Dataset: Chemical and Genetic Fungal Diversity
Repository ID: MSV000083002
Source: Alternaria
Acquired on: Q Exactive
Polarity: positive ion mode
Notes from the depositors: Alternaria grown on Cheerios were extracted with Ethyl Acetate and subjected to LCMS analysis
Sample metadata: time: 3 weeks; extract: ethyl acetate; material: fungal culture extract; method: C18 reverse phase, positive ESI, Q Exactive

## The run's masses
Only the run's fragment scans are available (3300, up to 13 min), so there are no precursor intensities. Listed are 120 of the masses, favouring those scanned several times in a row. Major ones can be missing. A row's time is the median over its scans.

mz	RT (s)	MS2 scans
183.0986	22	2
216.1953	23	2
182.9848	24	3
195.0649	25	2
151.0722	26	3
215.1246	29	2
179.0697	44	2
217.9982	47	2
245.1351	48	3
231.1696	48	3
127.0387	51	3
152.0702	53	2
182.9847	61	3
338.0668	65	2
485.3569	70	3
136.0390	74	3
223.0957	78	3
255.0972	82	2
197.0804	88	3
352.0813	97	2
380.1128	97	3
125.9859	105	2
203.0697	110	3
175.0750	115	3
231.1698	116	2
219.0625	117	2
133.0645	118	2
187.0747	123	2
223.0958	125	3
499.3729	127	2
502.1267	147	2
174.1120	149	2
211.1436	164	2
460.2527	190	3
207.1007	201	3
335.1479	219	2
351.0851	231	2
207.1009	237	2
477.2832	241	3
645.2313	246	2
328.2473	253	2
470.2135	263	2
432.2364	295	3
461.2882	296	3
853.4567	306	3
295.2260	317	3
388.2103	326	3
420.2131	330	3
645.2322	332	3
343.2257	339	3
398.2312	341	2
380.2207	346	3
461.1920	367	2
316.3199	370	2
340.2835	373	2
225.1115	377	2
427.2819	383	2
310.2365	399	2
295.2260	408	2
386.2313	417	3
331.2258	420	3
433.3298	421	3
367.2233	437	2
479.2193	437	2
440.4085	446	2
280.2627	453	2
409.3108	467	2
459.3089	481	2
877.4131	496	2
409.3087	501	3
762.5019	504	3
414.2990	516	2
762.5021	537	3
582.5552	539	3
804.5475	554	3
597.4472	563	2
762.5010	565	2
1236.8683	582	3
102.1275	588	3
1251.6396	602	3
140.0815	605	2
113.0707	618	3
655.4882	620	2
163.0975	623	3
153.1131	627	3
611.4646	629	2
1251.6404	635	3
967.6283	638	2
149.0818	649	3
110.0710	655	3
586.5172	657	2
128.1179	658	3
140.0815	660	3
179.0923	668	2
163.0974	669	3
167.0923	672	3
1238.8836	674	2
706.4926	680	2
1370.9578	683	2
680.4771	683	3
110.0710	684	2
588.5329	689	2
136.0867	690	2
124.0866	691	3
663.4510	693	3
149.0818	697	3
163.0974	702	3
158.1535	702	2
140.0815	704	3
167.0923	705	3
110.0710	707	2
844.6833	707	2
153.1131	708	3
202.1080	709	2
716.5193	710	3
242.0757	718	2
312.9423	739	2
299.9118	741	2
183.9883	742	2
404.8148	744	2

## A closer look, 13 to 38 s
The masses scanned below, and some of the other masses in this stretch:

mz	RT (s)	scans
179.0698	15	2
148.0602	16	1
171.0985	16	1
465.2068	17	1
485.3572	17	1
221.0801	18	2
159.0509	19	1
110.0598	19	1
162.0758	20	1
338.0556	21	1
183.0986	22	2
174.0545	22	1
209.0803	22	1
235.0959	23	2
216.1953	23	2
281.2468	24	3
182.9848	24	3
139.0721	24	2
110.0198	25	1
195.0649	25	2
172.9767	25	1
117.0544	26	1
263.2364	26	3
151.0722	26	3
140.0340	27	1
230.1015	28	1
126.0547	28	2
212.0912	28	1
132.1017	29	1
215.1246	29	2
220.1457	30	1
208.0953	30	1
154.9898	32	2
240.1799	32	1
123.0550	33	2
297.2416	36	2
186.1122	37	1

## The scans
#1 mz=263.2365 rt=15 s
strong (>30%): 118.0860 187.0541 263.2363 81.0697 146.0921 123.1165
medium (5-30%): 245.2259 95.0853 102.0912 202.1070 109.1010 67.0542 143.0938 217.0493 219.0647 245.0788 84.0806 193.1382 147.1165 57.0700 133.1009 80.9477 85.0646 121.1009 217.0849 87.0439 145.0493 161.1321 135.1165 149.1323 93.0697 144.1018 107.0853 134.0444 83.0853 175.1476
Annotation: Ion formula probably C18H31O+. Some main peaks are unassigned, so the spectrum may be mixed.

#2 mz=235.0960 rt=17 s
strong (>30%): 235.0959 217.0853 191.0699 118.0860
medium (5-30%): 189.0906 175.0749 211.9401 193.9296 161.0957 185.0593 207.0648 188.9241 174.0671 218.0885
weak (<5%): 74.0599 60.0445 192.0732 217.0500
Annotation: Likely formula C13H14O4 ([M+H]+, ion C13H15O4+).
Fragment ions: 161.0957 C11H13O+ (C2H2O3 lost); 175.0749 C11H11O2+ (C2H4O2 lost); 185.0593 C12H9O2+; 189.0906 C12H13O2+ (CH2O2 lost); 191.0699 C11H11O3+ (C2H4O lost); 207.0648 C11H11O4+ (C2H4 lost); 217.0853 C13H13O3+ (H2O lost); 235.0959 C13H15O4+ precursor

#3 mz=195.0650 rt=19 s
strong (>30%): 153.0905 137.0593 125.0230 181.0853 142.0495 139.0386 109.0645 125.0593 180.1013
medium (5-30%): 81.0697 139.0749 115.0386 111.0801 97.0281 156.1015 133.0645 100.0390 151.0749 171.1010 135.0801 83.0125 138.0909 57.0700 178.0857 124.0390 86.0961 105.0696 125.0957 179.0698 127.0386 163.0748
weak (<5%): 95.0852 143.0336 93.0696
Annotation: Likely formula C10H10O4 ([M+H]+, ion C10H11O4+).
Fragment ions: 81.0697 C6H9+ (C4H2O4 lost); 83.0125 C4H3O2+ (C6H8O2 lost); 93.0696 C7H9+ (C3H2O4 lost); 95.0852 C7H11+ (C3O4 lost); 97.0281 C5H5O2+ (C5H6O2 lost); 105.0696 C8H9+ (C2H2O4 lost); 109.0645 C7H9O+ (C3H2O3 lost); 111.0801 C7H11O+ (C3O3 lost); 115.0386 C5H7O3+ (C5H4O lost); 125.0230 C6H5O3+ (C4H6O lost); 125.0593 C7H9O2+ (C3H2O2 lost); 127.0386 C6H7O3+ (C4H4O lost); 133.0645 C9H9O+ (CH2O3 lost); 137.0593 C8H9O2+ (C2H2O2 lost); 139.0386 C7H7O3+ (C3H4O lost); 139.0749 C8H11O2+ (C2O2 lost); 143.0336 C6H7O4+ (C4H4 lost); 151.0749 C9H11O2+ (CO2 lost)

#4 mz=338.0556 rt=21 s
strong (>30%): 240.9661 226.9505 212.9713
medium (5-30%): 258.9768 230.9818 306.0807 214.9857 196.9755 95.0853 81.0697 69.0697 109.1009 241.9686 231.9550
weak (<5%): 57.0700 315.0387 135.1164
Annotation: Reads as inorganic or metal-containing ion.

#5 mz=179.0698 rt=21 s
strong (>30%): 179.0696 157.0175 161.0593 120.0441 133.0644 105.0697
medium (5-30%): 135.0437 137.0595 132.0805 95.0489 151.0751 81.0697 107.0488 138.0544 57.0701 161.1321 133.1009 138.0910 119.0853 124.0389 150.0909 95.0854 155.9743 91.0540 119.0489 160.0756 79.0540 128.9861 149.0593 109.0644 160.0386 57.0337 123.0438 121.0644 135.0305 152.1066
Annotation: Likely formula C10H10O3 ([M+H]+, ion C10H11O3+).
Fragment ions: 57.0337 C3H5O+ (C7H6O2 lost); 79.0540 C6H7+ (C4H4O3 lost); 81.0697 C6H9+ (C4H2O3 lost); 91.0540 C7H7+ (C3H4O3 lost); 95.0489 C6H7O+ (C4H4O2 lost); 95.0854 C7H11+ (C3O3 lost); 105.0697 C8H9+ (C2H2O3 lost); 107.0488 C7H7O+ (C3H4O2 lost); 109.0644 C7H9O+ (C3H2O2 lost); 119.0489 C8H7O+ (C2H4O2 lost); 121.0644 C8H9O+ (C2H2O2 lost); 123.0438 C7H7O2+ (C3H4O lost); 133.0644 C9H9O+ (CH2O2 lost); 135.0437 C8H7O2+ (C2H4O lost); 137.0595 C8H9O2+ (C2H2O lost); 149.0593 C9H9O2+ (CH2O lost); 151.0751 C9H11O2+ (CO lost); 161.0593 C10H9O2+ (H2O lost); 179.0696 C10H11O3+ precursor

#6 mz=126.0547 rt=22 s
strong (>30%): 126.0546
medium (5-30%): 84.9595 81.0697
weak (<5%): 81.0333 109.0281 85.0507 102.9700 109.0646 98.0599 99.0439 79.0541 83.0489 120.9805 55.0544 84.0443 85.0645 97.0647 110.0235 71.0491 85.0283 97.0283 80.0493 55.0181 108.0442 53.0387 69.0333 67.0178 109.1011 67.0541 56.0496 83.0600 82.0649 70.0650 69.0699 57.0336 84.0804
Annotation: Ion formula C6H8NO2+; adduct and structure open.

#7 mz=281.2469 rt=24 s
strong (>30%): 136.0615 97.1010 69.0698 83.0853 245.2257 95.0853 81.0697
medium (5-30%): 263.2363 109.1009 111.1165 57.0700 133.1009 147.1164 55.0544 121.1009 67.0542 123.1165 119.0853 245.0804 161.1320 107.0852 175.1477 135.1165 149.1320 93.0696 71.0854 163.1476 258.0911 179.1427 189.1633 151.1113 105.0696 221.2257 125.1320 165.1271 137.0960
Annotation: Ion formula C18H33O2+; adduct and structure open.
Fragment ions: 55.0544 C4H7+; 57.0700 C4H9+; 67.0542 C5H7+; 69.0698 C5H9+; 71.0854 C5H11+; 81.0697 C6H9+; 83.0853 C6H11+ (C12H22O2 lost); 93.0696 C7H9+ (C11H24O2 lost); 95.0853 C7H11+ (C11H22O2 lost); 97.1010 C7H13+ (C11H20O2 lost); 105.0696 C8H9+; 107.0852 C8H11+ (C10H22O2 lost); 109.1009 C8H13+ (C10H20O2 lost); 111.1165 C8H15+ (C10H18O2 lost); 119.0853 C9H11+; 123.1165 C9H15+ (C9H18O2 lost); 125.1320 C9H17+ (C9H16O2 lost); 133.1009 C10H13+; 135.1165 C10H15+ (C8H18O2 lost); 137.0960 C9H13O+ (C9H20O lost); 147.1164 C11H15+; 149.1320 C11H17+ (C7H16O2 lost); 151.1113 C10H15O+ (C8H18O lost); 163.1476 C12H19+ (C6H14O2 lost); 165.1271 C11H17O+ (C7H16O lost); 179.1427 C12H19O+ (C6H14O lost); 221.2257 C16H29+ (C2H4O2 lost); 245.2257 C18H29+ (2 H2O lost); 263.2363 C18H31O+ (H2O lost)

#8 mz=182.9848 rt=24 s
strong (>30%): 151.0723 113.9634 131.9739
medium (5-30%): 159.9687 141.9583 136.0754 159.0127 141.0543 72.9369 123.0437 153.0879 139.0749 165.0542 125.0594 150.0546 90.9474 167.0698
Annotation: Likely iron adduct ion: FeC5H7N2O2+.

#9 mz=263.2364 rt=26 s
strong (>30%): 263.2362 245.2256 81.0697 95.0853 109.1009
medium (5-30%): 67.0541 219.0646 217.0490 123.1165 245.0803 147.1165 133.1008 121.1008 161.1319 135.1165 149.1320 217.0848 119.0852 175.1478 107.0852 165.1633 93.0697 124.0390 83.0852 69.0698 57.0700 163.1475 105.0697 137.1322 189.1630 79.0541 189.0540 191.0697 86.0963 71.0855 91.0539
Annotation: Neutral losses: H2O to 245.2256. Small ions: 165.1633 C12H21+, 163.1475 C12H19+, 161.1319 C12H17+, 149.1320 C11H17+, 147.1165 C11H15+, 137.1322 C10H17+, 135.1165 C10H15+, 133.1008 C10H13+, 123.1165 C9H15+, 119.0852 C9H11+, 109.1009 C8H13+, 107.0852 C8H11+, 105.0697 C8H9+, 95.0853 C7H11+, 93.0697 C7H9+, 91.0539 C7H7+, 83.0852 C6H11+, 81.0697 C6H9+, 79.0541 C6H7+, 71.0855 C5H11+, 69.0698 C5H9+, 67.0541 C5H7+, 57.0700 C4H9+.

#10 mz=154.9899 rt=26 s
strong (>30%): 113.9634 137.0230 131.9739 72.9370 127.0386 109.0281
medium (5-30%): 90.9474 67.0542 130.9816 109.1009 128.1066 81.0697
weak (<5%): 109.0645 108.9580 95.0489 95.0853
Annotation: Likely iron adduct ion: FeC4H7N2O+.

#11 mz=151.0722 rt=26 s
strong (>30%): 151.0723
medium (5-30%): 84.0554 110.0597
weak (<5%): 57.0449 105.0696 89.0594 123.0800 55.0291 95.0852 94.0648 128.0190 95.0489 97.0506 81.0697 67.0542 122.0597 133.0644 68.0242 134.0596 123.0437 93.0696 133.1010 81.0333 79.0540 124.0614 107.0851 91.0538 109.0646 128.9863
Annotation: Ion formula C7H12NaO2+; adduct and structure open. Another ion of the same compound would help confirm this.

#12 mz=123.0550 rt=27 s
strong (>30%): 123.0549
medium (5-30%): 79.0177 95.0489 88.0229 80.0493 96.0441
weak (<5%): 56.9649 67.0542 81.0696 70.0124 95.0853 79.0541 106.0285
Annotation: [M+H]+ of C6H6N2O, probably Nicotinamide, NC(=O)c1cccnc1.
Fragment ions: 67.0542 C5H7+ (CN2O lost); 79.0177 C5H3O+ (CH4N2 lost); 80.0493 C5H6N+ (HNCO lost); 96.0441 C5H6NO+ (HCN lost); 106.0285 C6H4NO+ (NH3 lost); 123.0549 C6H7N2O+ precursor
Ranked candidates for C6H6N2O [M+H]+: Nicotinamide, NC(=O)c1cccnc1: 0.86; none of these: 0.14

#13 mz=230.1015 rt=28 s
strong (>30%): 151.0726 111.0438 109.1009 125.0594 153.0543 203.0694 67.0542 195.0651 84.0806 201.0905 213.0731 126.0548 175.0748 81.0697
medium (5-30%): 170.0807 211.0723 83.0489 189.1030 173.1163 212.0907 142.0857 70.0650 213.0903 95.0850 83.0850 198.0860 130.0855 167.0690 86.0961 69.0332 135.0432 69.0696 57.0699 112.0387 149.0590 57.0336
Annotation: Ion formula probably C10H16NO5+.
Fragment ions: 57.0336 C3H5O+ (C7H11NO4 lost); 57.0699 C4H9+ (C6H7NO5 lost); 67.0542 C5H7+ (C5H9NO5 lost); 69.0332 C4H5O+ (C6H11NO4 lost); 69.0696 C5H9+ (C5H7NO5 lost); 70.0650 C4H8N+ (C6H8O5 lost); 81.0697 C6H9+ (C4H7NO5 lost); 83.0489 C5H7O+ (C5H9NO4 lost); 83.0850 C6H11+ (C4H5NO5 lost); 84.0806 C5H10N+ (C5H6O5 lost); 86.0961 C5H12N+ (C5H4O5 lost); 95.0850 C7H11+ (C3H5NO5 lost); 109.1009 C8H13+ (C2H3NO5 lost); 111.0438 C6H7O2+ (C4H9NO3 lost); 112.0387 C5H6NO2+ (C5H10O3 lost); 125.0594 C7H9O2+ (C3H7NO3 lost); 126.0548 C6H8NO2+ (C4H8O3 lost); 130.0855 C6H12NO2+ (C4H4O3 lost); 135.0432 C8H7O2+; 142.0857 C7H12NO2+ (C3H4O3 lost); 149.0590 C9H9O2+; 153.0543 C8H9O3+ (C2H7NO2 lost); 167.0690 C9H11O3+ (CH5NO2 lost); 170.0807 C8H12NO3+ (C2H4O2 lost); 195.0651 C10H11O4+ (H2O + NH3 lost); 212.0907 C10H14NO4+ (H2O lost)

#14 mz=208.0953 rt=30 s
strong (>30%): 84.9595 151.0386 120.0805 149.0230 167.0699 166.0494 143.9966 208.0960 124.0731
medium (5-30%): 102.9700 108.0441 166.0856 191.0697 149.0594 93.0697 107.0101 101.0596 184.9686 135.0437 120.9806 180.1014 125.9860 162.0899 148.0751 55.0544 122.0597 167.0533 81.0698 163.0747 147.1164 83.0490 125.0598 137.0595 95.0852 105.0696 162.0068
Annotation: Ion formula probably C11H14NO3+. This scan alone may not settle the call.
Fragment ions: 55.0544 C4H7+ (C7H7NO3 lost); 81.0698 C6H9+ (C5H5NO3 lost); 83.0490 C5H7O+ (C6H7NO2 lost); 93.0697 C7H9+ (C4H5NO3 lost); 95.0852 C7H11+ (C4H3NO3 lost); 101.0596 C5H9O2+ (C6H5NO lost); 105.0696 C8H9+ (C3H5NO3 lost); 108.0441 C6H6NO+ (C5H8O2 lost); 120.0805 C8H10N+ (C3H4O3 lost); 122.0597 C7H8NO+ (C4H6O2 lost); 125.0598 C7H9O2+ (C4H5NO lost); 135.0437 C8H7O2+ (C3H7NO lost); 137.0595 C8H9O2+ (C3H5NO lost); 148.0751 C9H10NO+ (C2H4O2 lost); 149.0230 C8H5O3+ (C3H9N lost); 149.0594 C9H9O2+ (C2H5NO lost); 151.0386 C8H7O3+ (C3H7N lost); 163.0747 C10H11O2+ (CH3NO lost); 166.0494 C8H8NO3+ (C3H6 lost); 166.0856 C9H12NO2+ (C2H2O lost); 167.0699 C9H11O3+ (C2H3N lost); 180.1014 C10H14NO2+ (CO lost); 191.0697 C11H11O3+ (NH3 lost); 208.0960 C11H14NO3+ precursor

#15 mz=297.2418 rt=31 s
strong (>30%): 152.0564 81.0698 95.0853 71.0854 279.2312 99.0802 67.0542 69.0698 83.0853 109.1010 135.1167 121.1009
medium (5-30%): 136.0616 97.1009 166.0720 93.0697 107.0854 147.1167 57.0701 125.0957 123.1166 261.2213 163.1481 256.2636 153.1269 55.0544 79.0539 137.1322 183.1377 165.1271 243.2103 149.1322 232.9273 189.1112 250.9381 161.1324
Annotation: Ion formula C18H33O3+; adduct and structure open.
Fragment ions: 55.0544 C4H7+; 57.0701 C4H9+; 67.0542 C5H7+; 69.0698 C5H9+; 71.0854 C5H11+; 79.0539 C6H7+; 81.0698 C6H9+; 83.0853 C6H11+; 93.0697 C7H9+; 95.0853 C7H11+; 97.1009 C7H13+; 99.0802 C6H11O+ (C12H22O2 lost); 107.0854 C8H11+ (C10H22O3 lost); 109.1010 C8H13+ (C10H20O3 lost); 123.1166 C9H15+ (C9H18O3 lost); 125.0957 C8H13O+ (C10H20O2 lost); 135.1167 C10H15+ (C8H18O3 lost); 137.1322 C10H17+ (C8H16O3 lost); 147.1167 C11H15+; 149.1322 C11H17+ (C7H16O3 lost); 153.1269 C10H17O+ (C8H16O2 lost); 161.1324 C12H17+; 163.1481 C12H19+ (C6H14O3 lost); 165.1271 C11H17O+ (C7H16O2 lost); 183.1377 C11H19O2+ (C7H14O lost); 243.2103 C18H27+ (3 H2O lost); 261.2213 C18H29O+ (2 H2O lost); 279.2312 C18H31O2+ (H2O lost)

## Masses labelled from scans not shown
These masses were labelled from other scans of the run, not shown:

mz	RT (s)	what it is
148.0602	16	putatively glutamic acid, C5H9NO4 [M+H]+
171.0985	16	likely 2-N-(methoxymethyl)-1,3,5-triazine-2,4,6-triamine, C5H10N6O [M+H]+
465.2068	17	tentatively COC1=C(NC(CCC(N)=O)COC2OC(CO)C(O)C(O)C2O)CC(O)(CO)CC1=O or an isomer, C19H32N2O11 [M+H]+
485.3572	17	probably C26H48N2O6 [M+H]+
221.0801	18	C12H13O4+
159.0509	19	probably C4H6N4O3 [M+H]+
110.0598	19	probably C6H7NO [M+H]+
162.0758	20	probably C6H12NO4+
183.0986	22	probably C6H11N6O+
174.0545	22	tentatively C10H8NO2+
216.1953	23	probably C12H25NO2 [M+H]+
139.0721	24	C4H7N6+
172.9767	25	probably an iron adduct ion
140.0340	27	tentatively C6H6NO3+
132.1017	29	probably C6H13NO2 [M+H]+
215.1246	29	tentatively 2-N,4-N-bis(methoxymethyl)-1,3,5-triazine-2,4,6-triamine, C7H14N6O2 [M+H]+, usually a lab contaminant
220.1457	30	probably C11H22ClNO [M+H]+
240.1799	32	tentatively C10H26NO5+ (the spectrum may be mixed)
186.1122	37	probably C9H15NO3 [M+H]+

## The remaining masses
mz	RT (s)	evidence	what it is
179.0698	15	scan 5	probably C10H10O3 [M+H]+
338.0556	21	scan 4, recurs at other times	probably an inorganic or metal-containing ion (perhaps background, or a peak's tail)
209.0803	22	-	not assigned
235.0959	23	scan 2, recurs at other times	probably C13H14O4 [M+H]+ (perhaps background, or a peak's tail)
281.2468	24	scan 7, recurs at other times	C18H33O2+ (perhaps background, or a peak's tail)
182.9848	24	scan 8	probably an iron adduct ion
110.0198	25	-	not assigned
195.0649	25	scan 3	probably C10H10O4 [M+H]+
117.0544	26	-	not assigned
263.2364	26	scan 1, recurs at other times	tentatively C18H31O+ (the spectrum may be mixed) (perhaps background, or a peak's tail)
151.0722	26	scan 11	probably C7H12NaO2+
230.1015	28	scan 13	tentatively C10H16NO5+
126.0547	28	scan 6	probably C6H8NO2+
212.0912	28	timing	probably [M+NH4]+ of the molecule that gives 195.0649 (C10H10O4)
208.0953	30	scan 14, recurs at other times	tentatively C11H14NO3+ (perhaps background, or a peak's tail)
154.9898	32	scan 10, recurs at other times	probably an iron adduct ion (perhaps background, or a peak's tail)
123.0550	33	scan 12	likely Nicotinamide, C6H6N2O [M+H]+
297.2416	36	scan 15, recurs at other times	C18H33O3+ (perhaps background, or a peak's tail)

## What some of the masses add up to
- At 25 s, 2 masses probably come from one molecule, C10H10O4: 195.0649 [M+H]+ and 212.0912 [M+NH4]+.